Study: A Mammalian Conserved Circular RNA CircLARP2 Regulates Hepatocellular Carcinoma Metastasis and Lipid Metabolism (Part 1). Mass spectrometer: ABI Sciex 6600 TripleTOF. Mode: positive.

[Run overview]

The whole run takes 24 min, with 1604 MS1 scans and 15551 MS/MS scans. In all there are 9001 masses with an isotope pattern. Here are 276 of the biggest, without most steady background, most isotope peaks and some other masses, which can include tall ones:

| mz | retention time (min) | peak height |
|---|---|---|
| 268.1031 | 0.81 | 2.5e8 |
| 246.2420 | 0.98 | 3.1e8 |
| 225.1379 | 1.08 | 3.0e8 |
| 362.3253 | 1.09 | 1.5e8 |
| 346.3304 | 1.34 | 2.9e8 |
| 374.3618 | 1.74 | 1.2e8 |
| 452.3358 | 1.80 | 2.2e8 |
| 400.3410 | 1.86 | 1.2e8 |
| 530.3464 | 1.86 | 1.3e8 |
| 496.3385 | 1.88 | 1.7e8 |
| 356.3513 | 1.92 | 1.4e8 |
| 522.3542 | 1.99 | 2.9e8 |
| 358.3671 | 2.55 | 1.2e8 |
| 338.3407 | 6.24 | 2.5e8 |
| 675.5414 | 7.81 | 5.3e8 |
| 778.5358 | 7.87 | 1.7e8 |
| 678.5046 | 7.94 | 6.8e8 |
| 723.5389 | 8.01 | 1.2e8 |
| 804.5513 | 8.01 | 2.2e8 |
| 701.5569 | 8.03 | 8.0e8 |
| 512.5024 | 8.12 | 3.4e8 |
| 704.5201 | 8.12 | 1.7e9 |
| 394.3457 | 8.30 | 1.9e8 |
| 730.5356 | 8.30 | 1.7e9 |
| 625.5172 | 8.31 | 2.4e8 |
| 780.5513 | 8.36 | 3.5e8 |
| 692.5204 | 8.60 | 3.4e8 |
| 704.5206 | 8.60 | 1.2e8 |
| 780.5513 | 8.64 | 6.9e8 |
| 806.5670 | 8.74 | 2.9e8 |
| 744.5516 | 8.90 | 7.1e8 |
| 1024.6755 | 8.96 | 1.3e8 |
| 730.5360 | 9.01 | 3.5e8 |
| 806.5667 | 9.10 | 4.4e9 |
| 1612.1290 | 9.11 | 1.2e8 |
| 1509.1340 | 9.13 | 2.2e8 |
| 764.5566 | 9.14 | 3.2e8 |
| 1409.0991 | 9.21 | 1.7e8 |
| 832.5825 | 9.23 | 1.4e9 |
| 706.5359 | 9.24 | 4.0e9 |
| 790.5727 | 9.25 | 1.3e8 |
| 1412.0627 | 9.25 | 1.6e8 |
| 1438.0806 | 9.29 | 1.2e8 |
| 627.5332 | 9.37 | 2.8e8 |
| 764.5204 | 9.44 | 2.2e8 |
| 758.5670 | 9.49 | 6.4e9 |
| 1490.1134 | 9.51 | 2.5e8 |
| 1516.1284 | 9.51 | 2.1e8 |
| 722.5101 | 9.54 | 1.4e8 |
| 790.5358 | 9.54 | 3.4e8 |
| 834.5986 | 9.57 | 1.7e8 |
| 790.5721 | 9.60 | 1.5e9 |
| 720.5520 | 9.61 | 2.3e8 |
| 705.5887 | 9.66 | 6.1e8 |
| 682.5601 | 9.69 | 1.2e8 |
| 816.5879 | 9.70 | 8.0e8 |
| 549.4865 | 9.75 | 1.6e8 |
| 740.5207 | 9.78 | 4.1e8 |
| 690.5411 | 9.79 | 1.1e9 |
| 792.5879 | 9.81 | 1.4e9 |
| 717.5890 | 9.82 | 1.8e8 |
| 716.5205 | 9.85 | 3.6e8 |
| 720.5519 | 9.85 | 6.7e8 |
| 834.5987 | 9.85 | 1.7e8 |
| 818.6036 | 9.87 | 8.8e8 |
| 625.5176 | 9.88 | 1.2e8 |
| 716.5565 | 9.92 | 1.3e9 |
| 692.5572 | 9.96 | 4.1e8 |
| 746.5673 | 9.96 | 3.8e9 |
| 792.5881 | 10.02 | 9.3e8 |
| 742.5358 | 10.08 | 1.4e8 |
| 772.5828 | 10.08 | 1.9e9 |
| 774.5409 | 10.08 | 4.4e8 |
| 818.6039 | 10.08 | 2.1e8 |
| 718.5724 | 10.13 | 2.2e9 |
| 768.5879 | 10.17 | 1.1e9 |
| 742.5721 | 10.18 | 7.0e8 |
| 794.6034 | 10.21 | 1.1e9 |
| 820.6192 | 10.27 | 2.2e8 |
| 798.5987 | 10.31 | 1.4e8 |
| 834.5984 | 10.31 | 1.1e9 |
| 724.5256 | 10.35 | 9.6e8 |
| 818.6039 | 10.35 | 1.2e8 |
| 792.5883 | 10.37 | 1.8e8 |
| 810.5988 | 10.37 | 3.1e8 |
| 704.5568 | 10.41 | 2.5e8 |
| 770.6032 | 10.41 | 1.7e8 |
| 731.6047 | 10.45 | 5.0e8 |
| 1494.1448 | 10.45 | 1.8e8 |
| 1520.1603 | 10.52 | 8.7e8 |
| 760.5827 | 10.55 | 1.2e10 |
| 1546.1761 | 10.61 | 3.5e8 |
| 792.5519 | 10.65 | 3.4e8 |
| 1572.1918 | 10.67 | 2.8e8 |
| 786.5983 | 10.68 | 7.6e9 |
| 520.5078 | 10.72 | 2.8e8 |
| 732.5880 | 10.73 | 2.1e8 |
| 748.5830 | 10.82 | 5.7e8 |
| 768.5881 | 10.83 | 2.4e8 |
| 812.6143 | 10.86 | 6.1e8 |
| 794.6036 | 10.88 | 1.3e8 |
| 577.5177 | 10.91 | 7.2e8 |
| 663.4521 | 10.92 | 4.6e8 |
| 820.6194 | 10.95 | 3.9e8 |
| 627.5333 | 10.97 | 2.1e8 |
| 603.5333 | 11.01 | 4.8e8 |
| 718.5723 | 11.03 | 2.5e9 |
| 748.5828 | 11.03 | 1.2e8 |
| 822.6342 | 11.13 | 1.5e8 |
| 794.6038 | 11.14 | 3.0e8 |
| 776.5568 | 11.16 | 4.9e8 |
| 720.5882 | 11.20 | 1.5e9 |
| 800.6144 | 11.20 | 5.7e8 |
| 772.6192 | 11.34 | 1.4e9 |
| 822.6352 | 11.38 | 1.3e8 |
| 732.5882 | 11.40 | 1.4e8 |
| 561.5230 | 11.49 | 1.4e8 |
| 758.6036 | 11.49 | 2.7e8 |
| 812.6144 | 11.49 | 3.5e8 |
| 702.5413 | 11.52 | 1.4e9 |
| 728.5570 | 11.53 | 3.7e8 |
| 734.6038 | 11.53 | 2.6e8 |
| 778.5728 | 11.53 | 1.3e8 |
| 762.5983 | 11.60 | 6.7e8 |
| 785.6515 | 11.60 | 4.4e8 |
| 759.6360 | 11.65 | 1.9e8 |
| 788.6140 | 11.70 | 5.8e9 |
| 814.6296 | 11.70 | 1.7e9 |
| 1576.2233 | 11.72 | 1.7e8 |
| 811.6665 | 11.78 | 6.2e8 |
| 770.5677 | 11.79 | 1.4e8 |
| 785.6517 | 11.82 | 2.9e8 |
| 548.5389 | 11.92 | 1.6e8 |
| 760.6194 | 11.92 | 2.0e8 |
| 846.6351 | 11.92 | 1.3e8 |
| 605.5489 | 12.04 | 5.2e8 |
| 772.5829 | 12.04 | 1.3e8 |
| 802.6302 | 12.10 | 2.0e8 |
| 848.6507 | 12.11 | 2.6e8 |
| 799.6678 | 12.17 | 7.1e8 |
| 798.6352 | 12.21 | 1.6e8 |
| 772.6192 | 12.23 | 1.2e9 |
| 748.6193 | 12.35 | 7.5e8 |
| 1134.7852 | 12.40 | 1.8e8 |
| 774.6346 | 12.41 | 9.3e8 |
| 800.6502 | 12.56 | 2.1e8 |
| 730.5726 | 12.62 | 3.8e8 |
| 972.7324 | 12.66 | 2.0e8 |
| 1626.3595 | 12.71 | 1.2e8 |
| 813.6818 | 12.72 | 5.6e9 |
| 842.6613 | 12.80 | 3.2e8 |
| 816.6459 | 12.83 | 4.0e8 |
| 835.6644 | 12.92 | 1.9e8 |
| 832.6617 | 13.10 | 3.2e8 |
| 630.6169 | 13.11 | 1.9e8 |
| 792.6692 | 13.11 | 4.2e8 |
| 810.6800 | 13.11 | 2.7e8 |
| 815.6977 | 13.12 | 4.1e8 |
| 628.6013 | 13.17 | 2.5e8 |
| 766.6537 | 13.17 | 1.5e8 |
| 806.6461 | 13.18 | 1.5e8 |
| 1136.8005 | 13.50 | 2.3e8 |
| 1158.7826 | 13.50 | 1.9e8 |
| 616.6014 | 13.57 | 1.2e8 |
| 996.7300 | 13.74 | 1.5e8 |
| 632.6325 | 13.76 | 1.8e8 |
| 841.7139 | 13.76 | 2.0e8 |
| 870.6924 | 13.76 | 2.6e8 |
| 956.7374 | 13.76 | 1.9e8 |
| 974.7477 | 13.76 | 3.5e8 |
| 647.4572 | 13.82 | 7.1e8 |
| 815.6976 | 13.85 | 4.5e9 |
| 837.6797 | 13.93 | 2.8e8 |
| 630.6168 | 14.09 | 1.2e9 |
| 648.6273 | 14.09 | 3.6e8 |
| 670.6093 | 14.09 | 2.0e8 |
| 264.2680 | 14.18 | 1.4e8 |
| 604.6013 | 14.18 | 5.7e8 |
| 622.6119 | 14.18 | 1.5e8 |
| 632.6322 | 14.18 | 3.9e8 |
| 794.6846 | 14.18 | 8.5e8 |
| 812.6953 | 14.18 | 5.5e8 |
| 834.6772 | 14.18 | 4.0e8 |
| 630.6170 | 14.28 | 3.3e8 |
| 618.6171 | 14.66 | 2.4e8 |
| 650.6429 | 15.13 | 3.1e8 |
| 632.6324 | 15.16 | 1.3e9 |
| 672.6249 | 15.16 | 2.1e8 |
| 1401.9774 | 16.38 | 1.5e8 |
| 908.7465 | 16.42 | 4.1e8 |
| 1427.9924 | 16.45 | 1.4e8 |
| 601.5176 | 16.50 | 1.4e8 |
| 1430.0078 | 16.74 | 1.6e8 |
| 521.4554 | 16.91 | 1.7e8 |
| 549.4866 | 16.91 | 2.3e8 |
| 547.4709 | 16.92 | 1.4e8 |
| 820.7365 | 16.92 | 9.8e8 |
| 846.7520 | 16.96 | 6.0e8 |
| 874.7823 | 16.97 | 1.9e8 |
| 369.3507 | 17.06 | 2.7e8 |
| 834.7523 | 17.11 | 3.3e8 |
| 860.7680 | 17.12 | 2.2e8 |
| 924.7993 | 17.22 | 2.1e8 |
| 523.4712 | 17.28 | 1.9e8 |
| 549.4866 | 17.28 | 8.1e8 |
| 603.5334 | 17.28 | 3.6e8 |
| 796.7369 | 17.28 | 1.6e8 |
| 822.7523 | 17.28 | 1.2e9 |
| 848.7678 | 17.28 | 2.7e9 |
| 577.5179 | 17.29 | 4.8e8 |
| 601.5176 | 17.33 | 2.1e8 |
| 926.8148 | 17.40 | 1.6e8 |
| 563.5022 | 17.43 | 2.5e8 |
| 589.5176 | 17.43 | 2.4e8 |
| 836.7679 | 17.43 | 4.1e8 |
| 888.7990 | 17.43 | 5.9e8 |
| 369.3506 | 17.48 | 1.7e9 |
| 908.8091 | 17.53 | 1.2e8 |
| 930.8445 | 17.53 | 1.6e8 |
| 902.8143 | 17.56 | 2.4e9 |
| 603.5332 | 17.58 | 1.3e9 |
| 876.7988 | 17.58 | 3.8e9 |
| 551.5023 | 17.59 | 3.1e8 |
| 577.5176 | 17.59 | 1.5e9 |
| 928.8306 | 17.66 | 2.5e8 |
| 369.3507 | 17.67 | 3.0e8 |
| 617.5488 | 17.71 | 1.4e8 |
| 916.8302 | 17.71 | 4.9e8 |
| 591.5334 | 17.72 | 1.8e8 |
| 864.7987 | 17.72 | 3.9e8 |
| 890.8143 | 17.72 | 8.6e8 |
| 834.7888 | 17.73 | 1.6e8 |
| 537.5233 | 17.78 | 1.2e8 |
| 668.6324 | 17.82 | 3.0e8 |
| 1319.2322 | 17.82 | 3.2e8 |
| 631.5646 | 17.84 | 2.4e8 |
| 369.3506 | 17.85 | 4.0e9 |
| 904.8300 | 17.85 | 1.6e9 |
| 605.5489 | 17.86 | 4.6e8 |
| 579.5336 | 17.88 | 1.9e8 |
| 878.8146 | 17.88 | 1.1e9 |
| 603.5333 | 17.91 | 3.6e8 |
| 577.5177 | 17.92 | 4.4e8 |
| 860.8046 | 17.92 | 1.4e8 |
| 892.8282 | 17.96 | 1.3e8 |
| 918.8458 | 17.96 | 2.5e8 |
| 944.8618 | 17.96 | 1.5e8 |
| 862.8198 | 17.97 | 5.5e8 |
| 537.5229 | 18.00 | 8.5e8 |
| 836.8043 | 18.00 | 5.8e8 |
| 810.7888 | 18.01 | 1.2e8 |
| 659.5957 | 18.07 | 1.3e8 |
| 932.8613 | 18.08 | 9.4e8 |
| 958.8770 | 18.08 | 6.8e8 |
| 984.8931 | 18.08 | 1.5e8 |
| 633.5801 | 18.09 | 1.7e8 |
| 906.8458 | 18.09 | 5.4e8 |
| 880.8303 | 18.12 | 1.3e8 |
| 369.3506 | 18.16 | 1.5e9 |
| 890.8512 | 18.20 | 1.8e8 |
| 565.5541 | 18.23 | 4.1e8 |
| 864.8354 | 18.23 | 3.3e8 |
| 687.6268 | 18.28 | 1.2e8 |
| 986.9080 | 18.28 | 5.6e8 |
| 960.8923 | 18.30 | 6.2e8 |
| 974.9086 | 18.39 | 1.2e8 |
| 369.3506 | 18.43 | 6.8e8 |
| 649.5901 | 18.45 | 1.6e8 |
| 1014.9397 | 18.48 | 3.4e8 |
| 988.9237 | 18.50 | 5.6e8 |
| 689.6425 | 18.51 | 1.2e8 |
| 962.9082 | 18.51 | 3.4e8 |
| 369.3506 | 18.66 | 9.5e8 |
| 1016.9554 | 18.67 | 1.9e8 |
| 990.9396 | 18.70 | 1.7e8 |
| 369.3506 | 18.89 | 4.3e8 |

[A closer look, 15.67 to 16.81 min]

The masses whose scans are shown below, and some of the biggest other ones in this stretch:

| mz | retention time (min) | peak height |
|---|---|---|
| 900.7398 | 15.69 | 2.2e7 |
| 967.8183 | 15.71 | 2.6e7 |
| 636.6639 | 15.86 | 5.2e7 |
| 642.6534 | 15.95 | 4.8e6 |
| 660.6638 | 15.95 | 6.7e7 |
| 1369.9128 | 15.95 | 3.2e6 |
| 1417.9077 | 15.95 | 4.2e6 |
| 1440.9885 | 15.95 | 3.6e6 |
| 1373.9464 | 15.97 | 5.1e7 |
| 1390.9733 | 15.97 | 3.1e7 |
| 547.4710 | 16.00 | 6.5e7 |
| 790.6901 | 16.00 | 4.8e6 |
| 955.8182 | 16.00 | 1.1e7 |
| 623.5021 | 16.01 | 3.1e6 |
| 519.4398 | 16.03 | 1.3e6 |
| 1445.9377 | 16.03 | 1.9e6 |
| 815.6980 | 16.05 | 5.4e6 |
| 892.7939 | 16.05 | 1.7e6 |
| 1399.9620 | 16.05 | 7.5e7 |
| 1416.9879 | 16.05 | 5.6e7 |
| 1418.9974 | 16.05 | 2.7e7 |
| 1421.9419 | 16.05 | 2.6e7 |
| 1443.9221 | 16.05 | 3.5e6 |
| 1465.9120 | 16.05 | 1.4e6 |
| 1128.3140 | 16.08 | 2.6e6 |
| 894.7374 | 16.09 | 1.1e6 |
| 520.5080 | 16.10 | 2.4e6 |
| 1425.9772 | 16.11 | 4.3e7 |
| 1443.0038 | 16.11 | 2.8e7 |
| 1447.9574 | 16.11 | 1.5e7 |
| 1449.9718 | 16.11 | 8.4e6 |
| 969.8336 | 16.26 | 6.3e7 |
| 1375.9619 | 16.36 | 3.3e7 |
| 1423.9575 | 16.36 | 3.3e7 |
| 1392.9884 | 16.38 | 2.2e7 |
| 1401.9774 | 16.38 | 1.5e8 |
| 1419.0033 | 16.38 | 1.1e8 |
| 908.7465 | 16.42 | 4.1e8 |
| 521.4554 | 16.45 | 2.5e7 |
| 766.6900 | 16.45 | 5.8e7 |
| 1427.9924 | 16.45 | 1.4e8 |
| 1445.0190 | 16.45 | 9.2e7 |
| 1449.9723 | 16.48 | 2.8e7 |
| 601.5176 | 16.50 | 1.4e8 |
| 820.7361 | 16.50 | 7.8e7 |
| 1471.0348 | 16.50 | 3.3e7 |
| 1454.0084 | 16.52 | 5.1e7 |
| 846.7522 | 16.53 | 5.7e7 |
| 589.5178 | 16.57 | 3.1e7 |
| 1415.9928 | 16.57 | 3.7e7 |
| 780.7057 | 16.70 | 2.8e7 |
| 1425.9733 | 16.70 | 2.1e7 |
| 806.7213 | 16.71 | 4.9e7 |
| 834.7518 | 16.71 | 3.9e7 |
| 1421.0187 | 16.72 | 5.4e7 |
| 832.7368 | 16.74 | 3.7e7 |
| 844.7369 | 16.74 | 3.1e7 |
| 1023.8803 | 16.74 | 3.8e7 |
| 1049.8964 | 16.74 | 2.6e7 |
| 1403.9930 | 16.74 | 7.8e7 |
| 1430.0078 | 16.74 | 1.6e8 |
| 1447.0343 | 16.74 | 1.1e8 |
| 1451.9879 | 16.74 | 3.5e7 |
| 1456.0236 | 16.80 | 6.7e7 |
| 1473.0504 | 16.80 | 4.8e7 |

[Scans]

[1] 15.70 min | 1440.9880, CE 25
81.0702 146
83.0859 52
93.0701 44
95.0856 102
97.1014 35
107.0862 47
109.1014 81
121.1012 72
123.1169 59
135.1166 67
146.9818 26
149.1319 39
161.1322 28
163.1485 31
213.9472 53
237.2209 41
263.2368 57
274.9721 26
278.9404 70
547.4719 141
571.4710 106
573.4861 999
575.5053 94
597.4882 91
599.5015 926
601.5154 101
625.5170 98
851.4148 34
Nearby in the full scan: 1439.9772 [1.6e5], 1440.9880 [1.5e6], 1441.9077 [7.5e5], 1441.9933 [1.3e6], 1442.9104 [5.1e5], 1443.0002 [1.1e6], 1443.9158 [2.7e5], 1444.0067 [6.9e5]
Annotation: Peaks explained: 95.0856 C7H11+, 81.0702 C6H9+. Tentative composition C79H144NO17P2+. Some main peaks are unassigned, so the spectrum may be mixed.

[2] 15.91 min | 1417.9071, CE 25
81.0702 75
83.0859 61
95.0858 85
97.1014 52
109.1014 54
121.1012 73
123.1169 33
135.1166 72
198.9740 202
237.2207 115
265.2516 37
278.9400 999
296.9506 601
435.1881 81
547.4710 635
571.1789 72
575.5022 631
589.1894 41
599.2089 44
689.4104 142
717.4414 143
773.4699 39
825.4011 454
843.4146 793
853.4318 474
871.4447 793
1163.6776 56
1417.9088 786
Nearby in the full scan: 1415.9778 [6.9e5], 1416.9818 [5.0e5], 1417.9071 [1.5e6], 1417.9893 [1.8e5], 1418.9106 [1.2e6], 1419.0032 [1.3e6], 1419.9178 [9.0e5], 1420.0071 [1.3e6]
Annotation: Peaks explained: 237.2207 C16H29O+, 95.0858 C7H11+, 81.0702 C6H9+. Tentative composition C77H136NaO17P2+. Some main peaks are unassigned, so the spectrum may be mixed.

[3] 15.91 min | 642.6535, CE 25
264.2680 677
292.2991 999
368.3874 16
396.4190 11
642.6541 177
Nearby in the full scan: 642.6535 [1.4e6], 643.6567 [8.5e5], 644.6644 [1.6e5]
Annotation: Ion formula C44H84NO+; adduct and structure open. This ion alone may not settle the call.

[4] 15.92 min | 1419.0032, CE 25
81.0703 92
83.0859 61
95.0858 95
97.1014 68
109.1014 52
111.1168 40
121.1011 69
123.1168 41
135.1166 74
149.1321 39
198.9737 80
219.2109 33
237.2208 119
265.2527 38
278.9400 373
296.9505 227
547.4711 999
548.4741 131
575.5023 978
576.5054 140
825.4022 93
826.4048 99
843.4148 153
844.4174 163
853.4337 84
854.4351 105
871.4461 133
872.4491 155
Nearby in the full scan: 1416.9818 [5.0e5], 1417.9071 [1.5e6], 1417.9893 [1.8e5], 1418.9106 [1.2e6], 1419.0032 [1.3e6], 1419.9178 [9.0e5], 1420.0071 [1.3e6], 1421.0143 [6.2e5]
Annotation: By mass alone: 135.1166 C10H15+, 121.1011 C9H13+, 97.1014 C7H13+, 95.0858 C7H11+, 81.0703 C6H9+.

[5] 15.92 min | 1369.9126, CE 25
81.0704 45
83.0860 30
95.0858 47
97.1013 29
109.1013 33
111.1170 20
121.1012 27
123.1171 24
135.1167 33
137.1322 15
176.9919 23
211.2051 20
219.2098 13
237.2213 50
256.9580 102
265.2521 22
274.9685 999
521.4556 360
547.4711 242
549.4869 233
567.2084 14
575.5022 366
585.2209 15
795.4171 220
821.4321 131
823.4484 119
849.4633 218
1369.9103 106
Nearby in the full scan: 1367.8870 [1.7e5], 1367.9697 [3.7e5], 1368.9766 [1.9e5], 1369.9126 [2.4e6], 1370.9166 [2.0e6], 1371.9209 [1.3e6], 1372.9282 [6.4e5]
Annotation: Fragment formulas: 274.9685 C3H10NaO9P2+, 256.9580 C3H8NaO8P2+, 237.2213 C16H29O+, 95.0858 C7H11+. Tentative composition C73H136NaO17P2+. Some main peaks are unassigned, so the spectrum may be mixed.

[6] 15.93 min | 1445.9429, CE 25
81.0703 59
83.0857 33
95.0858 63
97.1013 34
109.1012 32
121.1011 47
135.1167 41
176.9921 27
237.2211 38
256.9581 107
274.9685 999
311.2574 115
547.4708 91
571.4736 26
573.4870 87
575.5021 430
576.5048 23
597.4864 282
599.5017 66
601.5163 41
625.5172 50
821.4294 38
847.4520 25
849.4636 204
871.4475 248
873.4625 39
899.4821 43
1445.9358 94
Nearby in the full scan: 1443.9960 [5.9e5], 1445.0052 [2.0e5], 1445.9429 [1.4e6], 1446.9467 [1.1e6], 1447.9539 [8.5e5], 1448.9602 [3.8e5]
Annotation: A weak lead: CL 70:7, C79H140O17P2, [M+Na]+. This ion alone may not settle the call. (p = 0.55)

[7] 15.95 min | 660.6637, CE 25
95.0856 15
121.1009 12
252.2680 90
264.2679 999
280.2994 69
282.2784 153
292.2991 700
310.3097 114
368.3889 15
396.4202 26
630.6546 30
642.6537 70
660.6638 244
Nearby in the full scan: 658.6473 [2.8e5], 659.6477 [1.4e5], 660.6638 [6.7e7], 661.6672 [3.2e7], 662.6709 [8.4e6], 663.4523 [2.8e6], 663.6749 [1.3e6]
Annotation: Assigned product ions: 310.3097 C20H40NO+, 282.2784 C18H36NO+, 264.2679 C18H34N+, 252.2680 C17H34N+. Ion formula C44H86NO2+; adduct and structure open. (p = 1.00) Likely class: Sphingolipids.

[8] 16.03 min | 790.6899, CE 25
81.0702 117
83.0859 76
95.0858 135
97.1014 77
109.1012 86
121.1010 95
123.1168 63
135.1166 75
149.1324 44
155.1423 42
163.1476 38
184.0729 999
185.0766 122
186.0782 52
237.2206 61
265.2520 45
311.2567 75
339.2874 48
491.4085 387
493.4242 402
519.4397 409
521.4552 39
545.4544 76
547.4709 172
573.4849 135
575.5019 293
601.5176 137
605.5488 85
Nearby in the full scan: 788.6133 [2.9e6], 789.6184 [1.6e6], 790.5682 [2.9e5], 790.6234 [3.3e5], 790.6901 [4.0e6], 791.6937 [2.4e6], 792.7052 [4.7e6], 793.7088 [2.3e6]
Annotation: Lipid: TG 46:3 (C49H88O6, [M+NH4]+).

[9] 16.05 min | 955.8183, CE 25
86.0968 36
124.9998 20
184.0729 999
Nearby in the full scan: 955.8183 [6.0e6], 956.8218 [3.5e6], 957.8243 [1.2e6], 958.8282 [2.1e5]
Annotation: C56H112N2O7P+; most likely C56H108NO7P as [M+NH4]+. No structure assigned. (p = 0.86)

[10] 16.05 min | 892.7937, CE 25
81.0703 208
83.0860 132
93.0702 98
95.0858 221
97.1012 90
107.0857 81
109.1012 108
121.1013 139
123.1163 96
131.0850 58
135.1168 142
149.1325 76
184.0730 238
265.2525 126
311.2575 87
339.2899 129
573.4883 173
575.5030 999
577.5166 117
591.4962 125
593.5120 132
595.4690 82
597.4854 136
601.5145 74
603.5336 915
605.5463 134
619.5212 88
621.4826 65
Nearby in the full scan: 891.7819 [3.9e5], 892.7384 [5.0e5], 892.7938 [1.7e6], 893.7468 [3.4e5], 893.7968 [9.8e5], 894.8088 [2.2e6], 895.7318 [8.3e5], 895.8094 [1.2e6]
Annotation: Tentative composition C55H106NO7+.

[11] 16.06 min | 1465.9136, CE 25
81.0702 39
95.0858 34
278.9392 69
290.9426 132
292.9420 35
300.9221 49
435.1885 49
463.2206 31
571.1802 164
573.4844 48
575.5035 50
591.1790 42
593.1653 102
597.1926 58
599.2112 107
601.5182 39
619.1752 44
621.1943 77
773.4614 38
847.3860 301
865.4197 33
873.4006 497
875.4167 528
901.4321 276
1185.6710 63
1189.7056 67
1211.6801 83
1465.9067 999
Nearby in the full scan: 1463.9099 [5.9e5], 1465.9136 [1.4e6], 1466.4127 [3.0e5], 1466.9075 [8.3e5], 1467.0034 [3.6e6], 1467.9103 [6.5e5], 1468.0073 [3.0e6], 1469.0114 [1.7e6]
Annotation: By mass alone: 95.0858 C7H11+, 81.0702 C6H9+.

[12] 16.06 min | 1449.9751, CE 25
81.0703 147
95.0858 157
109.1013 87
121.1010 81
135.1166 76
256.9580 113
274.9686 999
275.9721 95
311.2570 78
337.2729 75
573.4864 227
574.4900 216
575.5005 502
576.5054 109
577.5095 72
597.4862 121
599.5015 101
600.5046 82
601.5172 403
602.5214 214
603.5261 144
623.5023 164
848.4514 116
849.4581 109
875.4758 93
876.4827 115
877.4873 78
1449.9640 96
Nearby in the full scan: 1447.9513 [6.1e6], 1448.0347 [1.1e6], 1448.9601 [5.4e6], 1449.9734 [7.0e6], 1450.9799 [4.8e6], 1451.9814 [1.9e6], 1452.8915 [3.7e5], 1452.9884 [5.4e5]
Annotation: Tentative composition C79H144NaO17P2+. Some main peaks are unassigned, so the spectrum may be mixed.

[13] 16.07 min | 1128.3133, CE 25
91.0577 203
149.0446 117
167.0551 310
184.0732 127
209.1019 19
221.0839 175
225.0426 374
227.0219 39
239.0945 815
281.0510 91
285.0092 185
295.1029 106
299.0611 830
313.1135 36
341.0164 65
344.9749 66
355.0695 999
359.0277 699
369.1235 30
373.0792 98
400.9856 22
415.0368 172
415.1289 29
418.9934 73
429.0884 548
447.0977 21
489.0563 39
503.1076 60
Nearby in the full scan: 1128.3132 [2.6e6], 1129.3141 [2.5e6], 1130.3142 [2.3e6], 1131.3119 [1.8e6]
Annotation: Reads as siloxane background ion. (p = 0.95)

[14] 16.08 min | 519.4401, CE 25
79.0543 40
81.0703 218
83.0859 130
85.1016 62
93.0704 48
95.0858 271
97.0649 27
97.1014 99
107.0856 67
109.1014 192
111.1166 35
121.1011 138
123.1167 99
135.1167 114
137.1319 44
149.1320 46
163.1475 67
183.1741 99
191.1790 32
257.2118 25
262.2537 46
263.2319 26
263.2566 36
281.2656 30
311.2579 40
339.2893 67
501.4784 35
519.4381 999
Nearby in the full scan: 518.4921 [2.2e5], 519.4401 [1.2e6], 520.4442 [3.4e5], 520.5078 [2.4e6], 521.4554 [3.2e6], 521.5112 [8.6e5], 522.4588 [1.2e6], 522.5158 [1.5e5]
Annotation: Comes out with scan 8, which has this ion among its fragments, so it may be a piece broken off in the ion source. Without that clue: C33H59O4+; most likely C33H60O5 as [M+H-H2O]+. No structure assigned. (p = 0.81) Likely class: Glycerolipids.

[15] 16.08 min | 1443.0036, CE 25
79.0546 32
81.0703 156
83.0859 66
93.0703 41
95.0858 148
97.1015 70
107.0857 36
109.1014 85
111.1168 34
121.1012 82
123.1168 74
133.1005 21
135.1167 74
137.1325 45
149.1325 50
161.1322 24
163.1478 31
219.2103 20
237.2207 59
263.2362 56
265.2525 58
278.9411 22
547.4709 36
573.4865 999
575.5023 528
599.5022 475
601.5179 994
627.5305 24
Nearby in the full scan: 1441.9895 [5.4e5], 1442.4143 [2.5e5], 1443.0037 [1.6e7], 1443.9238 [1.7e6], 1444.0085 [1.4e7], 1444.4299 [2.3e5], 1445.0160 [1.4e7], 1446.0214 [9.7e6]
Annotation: Fragment formulas: 109.1014 C8H13+, 95.0858 C7H11+, 81.0703 C6H9+. Ion formula C79H146NO17P2+; adduct and structure open. Some main peaks are unassigned, so the spectrum may be mixed.

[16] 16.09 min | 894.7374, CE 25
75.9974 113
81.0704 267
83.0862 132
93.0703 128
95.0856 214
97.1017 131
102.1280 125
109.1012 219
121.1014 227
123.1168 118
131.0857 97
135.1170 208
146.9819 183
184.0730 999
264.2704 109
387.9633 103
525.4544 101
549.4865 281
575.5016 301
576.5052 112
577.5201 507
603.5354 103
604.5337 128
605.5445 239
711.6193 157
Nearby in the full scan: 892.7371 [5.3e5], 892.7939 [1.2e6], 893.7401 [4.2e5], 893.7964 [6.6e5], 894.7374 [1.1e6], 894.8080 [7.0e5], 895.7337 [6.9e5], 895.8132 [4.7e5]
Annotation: By mass alone: 135.1170 C10H15+, 121.1014 C9H13+, 109.1012 C8H13+, 95.0856 C7H11+, 81.0704 C6H9+.

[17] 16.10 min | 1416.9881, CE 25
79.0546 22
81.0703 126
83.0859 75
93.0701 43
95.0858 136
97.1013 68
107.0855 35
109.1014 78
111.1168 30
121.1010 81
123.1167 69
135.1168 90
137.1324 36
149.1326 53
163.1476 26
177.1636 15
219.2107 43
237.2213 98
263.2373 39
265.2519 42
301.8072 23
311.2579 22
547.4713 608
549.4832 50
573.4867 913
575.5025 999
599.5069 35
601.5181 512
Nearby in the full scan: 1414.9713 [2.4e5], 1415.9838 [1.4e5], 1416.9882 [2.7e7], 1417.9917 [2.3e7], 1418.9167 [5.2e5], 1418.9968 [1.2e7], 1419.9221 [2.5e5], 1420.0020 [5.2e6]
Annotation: Tentative composition C77H144NO17P2+. Some main peaks are unassigned, so the spectrum may be mixed.

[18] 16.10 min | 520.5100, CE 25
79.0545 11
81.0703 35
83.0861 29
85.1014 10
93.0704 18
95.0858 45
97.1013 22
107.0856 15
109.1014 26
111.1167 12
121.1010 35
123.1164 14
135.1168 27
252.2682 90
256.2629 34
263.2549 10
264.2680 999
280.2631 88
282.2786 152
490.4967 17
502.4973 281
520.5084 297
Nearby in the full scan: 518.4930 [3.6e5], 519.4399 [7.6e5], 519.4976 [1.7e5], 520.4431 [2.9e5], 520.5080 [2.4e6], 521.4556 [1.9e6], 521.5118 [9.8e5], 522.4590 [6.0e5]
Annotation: Fragment formulas: 502.4973 C34H64NO+, 282.2786 C18H36NO+, 280.2631 C18H34NO+, 264.2680 C18H34N+, 252.2682 C17H34N+, 95.0858 C7H11+. C34H66NO2+; most likely C34H67NO3 as [M+H-H2O]+. No structure assigned. (p = 0.95) Likely class: Sphingolipids.

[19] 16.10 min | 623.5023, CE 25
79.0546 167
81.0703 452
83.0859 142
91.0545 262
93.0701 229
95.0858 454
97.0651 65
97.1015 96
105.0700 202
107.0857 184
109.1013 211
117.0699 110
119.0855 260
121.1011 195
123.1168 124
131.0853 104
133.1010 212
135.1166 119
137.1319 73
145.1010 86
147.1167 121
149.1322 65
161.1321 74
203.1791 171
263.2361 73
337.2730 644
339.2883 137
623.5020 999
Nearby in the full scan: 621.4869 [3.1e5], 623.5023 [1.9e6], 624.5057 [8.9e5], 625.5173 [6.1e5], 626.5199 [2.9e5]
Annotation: Assigned ions: 337.2730 C21H37O3+, 95.0858 C7H11+, 91.0545 C7H7+, 81.0703 C6H9+. C41H67O4+; most likely C41H68O5 as [M+H-H2O]+. No structure assigned. (p = 0.92) Likely class: Glycerolipids.

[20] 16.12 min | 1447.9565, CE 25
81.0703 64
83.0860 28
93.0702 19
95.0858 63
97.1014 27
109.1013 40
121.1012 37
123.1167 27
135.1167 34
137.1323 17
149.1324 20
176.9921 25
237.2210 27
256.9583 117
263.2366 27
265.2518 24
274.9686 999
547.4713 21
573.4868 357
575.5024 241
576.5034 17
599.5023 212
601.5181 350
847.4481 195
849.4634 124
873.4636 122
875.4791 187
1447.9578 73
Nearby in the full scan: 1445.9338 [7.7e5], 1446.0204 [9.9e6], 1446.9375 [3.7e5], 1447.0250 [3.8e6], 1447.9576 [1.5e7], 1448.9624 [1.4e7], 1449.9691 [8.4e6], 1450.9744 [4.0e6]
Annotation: Elutes with scan 15, and together they fit one molecule, C79H142O17P2, as [M+NH4]+ there and [M+Na]+ here. So this ion is probably C79H142NaO17P2+.

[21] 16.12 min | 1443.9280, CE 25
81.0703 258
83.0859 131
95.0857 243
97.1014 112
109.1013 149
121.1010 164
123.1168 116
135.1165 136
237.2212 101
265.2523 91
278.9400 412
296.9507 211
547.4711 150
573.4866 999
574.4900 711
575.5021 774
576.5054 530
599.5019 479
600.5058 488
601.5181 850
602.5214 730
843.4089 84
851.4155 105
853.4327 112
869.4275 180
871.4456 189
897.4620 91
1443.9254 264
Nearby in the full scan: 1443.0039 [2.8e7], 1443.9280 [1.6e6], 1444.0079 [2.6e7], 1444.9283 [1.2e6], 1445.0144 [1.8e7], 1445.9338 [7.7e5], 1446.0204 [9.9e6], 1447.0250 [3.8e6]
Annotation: Appears at about the same time as scan 17, and together they fit one molecule, C77H140O17P2, as [M+NH4]+ there and [M+2Na-H]+ here. Without that clue: By mass alone: 135.1165 C10H15+, 121.1010 C9H13+, 109.1013 C8H13+, 95.0857 C7H11+, 81.0703 C6H9+. The spectrum may be mixed.

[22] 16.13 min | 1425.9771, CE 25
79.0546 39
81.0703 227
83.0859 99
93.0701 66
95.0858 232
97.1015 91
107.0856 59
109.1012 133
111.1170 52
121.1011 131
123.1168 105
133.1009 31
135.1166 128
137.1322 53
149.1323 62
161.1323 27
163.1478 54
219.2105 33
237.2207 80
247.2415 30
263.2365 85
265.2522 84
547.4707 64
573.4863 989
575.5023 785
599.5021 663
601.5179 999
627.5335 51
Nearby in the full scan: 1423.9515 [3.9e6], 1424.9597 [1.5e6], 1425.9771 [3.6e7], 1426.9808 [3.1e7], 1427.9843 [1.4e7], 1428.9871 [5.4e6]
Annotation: Elutes with scan 15, and together they fit one molecule, C79H142O17P2, as [M+NH4]+ there and [M+H]+ here. That would make the ion C79H143O17P2+.

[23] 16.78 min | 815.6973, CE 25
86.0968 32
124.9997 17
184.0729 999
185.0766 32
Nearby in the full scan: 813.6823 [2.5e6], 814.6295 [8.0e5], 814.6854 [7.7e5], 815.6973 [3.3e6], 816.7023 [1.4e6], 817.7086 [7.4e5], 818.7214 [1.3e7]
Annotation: C47H96N2O6P+; most likely C47H95N2O6P as [M+H]+. No structure assigned. (p = 0.95) Likely class: Sphingolipids.

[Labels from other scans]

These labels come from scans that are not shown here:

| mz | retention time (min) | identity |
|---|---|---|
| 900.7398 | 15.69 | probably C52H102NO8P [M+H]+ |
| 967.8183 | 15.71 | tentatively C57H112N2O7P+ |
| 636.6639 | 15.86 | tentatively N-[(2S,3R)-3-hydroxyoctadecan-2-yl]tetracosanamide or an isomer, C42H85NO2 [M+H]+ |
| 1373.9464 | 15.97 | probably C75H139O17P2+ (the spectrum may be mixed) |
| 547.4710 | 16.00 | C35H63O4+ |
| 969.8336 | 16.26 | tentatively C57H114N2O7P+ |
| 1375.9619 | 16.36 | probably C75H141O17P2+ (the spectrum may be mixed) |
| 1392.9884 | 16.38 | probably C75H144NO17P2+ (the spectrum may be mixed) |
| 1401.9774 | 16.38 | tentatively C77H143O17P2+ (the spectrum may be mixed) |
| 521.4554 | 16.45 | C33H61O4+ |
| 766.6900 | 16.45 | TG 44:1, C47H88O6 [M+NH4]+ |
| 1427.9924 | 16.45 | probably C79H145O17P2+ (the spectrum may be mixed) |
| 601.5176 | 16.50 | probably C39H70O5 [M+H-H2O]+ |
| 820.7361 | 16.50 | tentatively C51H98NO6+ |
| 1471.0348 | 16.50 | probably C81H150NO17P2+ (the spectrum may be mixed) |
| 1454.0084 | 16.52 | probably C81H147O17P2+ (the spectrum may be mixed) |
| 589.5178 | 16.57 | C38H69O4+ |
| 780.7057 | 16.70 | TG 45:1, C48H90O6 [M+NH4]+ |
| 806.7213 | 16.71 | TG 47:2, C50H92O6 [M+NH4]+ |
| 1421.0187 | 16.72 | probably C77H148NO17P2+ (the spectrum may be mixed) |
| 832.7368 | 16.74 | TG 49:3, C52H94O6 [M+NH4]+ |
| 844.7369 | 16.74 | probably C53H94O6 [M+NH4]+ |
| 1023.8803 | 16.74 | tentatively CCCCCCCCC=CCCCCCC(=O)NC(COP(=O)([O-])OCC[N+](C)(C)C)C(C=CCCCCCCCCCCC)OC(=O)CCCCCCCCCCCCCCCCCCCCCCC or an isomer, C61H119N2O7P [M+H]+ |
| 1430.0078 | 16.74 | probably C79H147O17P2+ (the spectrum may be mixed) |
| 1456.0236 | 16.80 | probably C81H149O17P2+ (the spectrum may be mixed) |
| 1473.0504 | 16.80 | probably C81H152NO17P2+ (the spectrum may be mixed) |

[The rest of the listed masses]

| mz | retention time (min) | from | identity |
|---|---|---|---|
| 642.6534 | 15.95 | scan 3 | probably C44H84NO+ |
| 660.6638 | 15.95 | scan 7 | C44H86NO2+ |
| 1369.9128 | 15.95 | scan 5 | tentatively C73H136NaO17P2+ (the spectrum may be mixed) |
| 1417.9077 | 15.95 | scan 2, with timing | tentatively C77H136NaO17P2+ (the spectrum may be mixed), though it may just be [M+2Na-H]+ of the molecule that gives 1373.9464 (C75H138O17P2) |
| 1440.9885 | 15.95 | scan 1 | tentatively C79H144NO17P2+ (the spectrum may be mixed) |
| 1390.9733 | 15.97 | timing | probably [M+NH4]+ of the molecule that gives 1373.9464 (C75H138O17P2) |
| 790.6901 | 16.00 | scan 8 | TG 46:3, C49H88O6 [M+NH4]+ |
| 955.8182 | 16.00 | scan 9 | probably C56H108NO7P [M+NH4]+ |
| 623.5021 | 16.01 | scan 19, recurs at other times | probably C41H68O5 [M+H-H2O]+ (perhaps background, or a peak's tail) |
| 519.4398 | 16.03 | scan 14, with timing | C33H59O4+, probably an in-source fragment of the molecule that gives 790.6901 (TG 46:3) |
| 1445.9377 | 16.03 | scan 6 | tentatively CL 70:7, C79H140O17P2 [M+Na]+ |
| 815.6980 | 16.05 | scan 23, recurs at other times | probably C47H95N2O6P [M+H]+ (perhaps background, or a peak's tail) |
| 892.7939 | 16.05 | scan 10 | tentatively C55H106NO7+ |
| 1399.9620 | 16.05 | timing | probably [M+H]+ of the molecule that gives 1416.9879 (tentatively C77H140O17P2) |
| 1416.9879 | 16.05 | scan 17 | tentatively C77H144NO17P2+ (the spectrum may be mixed), which with 1399.9620, 1421.9419 and 1443.9221 fits [M+NH4]+ of C77H140O17P2 |
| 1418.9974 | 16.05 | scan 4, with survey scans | probably an isotope peak of 1416.9879 |
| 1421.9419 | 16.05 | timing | probably [M+Na]+ of the molecule that gives 1416.9879 (tentatively C77H140O17P2) |
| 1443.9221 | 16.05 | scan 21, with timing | probably [M+2Na-H]+ of the molecule that gives 1416.9879 (tentatively C77H140O17P2) |
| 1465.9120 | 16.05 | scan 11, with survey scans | probably an isotope peak of 1463.9209 |
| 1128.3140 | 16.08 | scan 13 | probably a siloxane background ion |
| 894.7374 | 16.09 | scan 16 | unassigned |
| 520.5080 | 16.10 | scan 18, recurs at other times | probably C34H67NO3 [M+H-H2O]+ (perhaps background, or a peak's tail) |
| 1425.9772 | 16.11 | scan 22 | probably C79H143O17P2+ (the spectrum may be mixed), which with 1447.9574 and 1443.0038 fits [M+H]+ of C79H142O17P2 |
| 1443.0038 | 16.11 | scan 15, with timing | probably [M+NH4]+ of the molecule that gives 1425.9772 (C79H142O17P2) |
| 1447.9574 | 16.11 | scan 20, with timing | probably [M+Na]+ of the molecule that gives 1425.9772 (C79H142O17P2) |
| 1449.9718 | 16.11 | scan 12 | tentatively C79H144NaO17P2+ (the spectrum may be mixed) |
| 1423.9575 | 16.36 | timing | probably [M+Na]+ of the molecule that gives 1401.9774 (tentatively C77H142O17P2) |
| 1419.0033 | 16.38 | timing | probably [M+NH4]+ of the molecule that gives 1401.9774 (tentatively C77H142O17P2) |
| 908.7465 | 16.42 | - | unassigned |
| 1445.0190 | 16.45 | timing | probably [M+NH4]+ of the molecule that gives 1427.9924 (C79H144O17P2) |
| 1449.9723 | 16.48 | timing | probably [M+Na]+ of the molecule that gives 1427.9924 (C79H144O17P2) |
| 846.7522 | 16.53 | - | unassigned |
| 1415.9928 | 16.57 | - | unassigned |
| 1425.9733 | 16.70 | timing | probably [M+Na]+ of the molecule that gives 1421.0187 (C77H144O17P2) |
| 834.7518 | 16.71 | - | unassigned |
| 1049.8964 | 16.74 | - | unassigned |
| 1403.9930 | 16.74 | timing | probably [M+H]+ of the molecule that gives 1421.0187 (C77H144O17P2) |
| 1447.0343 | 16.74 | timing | probably [M+NH4]+ of the molecule that gives 1430.0078 (C79H146O17P2) |
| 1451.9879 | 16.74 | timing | probably [M+Na]+ of the molecule that gives 1430.0078 (C79H146O17P2) |

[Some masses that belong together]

- At 15.97 min, 2 masses probably come from one molecule, C75H138O17P2: 1373.9464 [M+H]+ and 1390.9733 [M+NH4]+.
- At 16.00 min, 2 masses probably come from one molecule, TG 46:3 (C49H88O6): 790.6901 [M+NH4]+ and 519.4398 fragment.
- At 16.05 min, 4 masses probably come from one molecule, C77H140O17P2: 1416.9879 [M+NH4]+, 1399.9620 [M+H]+, 1421.9419 [M+Na]+ and 1443.9221 [M+2Na-H]+.
- At 16.11 min, 3 masses probably come from one molecule, C79H142O17P2: 1425.9772 [M+H]+, 1447.9574 [M+Na]+ and 1443.0038 [M+NH4]+.
- At 16.38 min, 3 masses probably come from one molecule, C77H142O17P2: 1401.9774 [M+H]+, 1423.9575 [M+Na]+ and 1419.0033 [M+NH4]+.
- At 16.45 min, 3 masses probably come from one molecule, C79H144O17P2: 1427.9924 [M+H]+, 1449.9723 [M+Na]+ and 1445.0190 [M+NH4]+.
- At 16.72 min, 3 masses probably come from one molecule, C77H144O17P2: 1421.0187 [M+NH4]+, 1403.9930 [M+H]+ and 1425.9733 [M+Na]+.
- At 16.74 min, 3 masses probably come from one molecule, C79H146O17P2: 1430.0078 [M+H]+, 1451.9879 [M+Na]+ and 1447.0343 [M+NH4]+.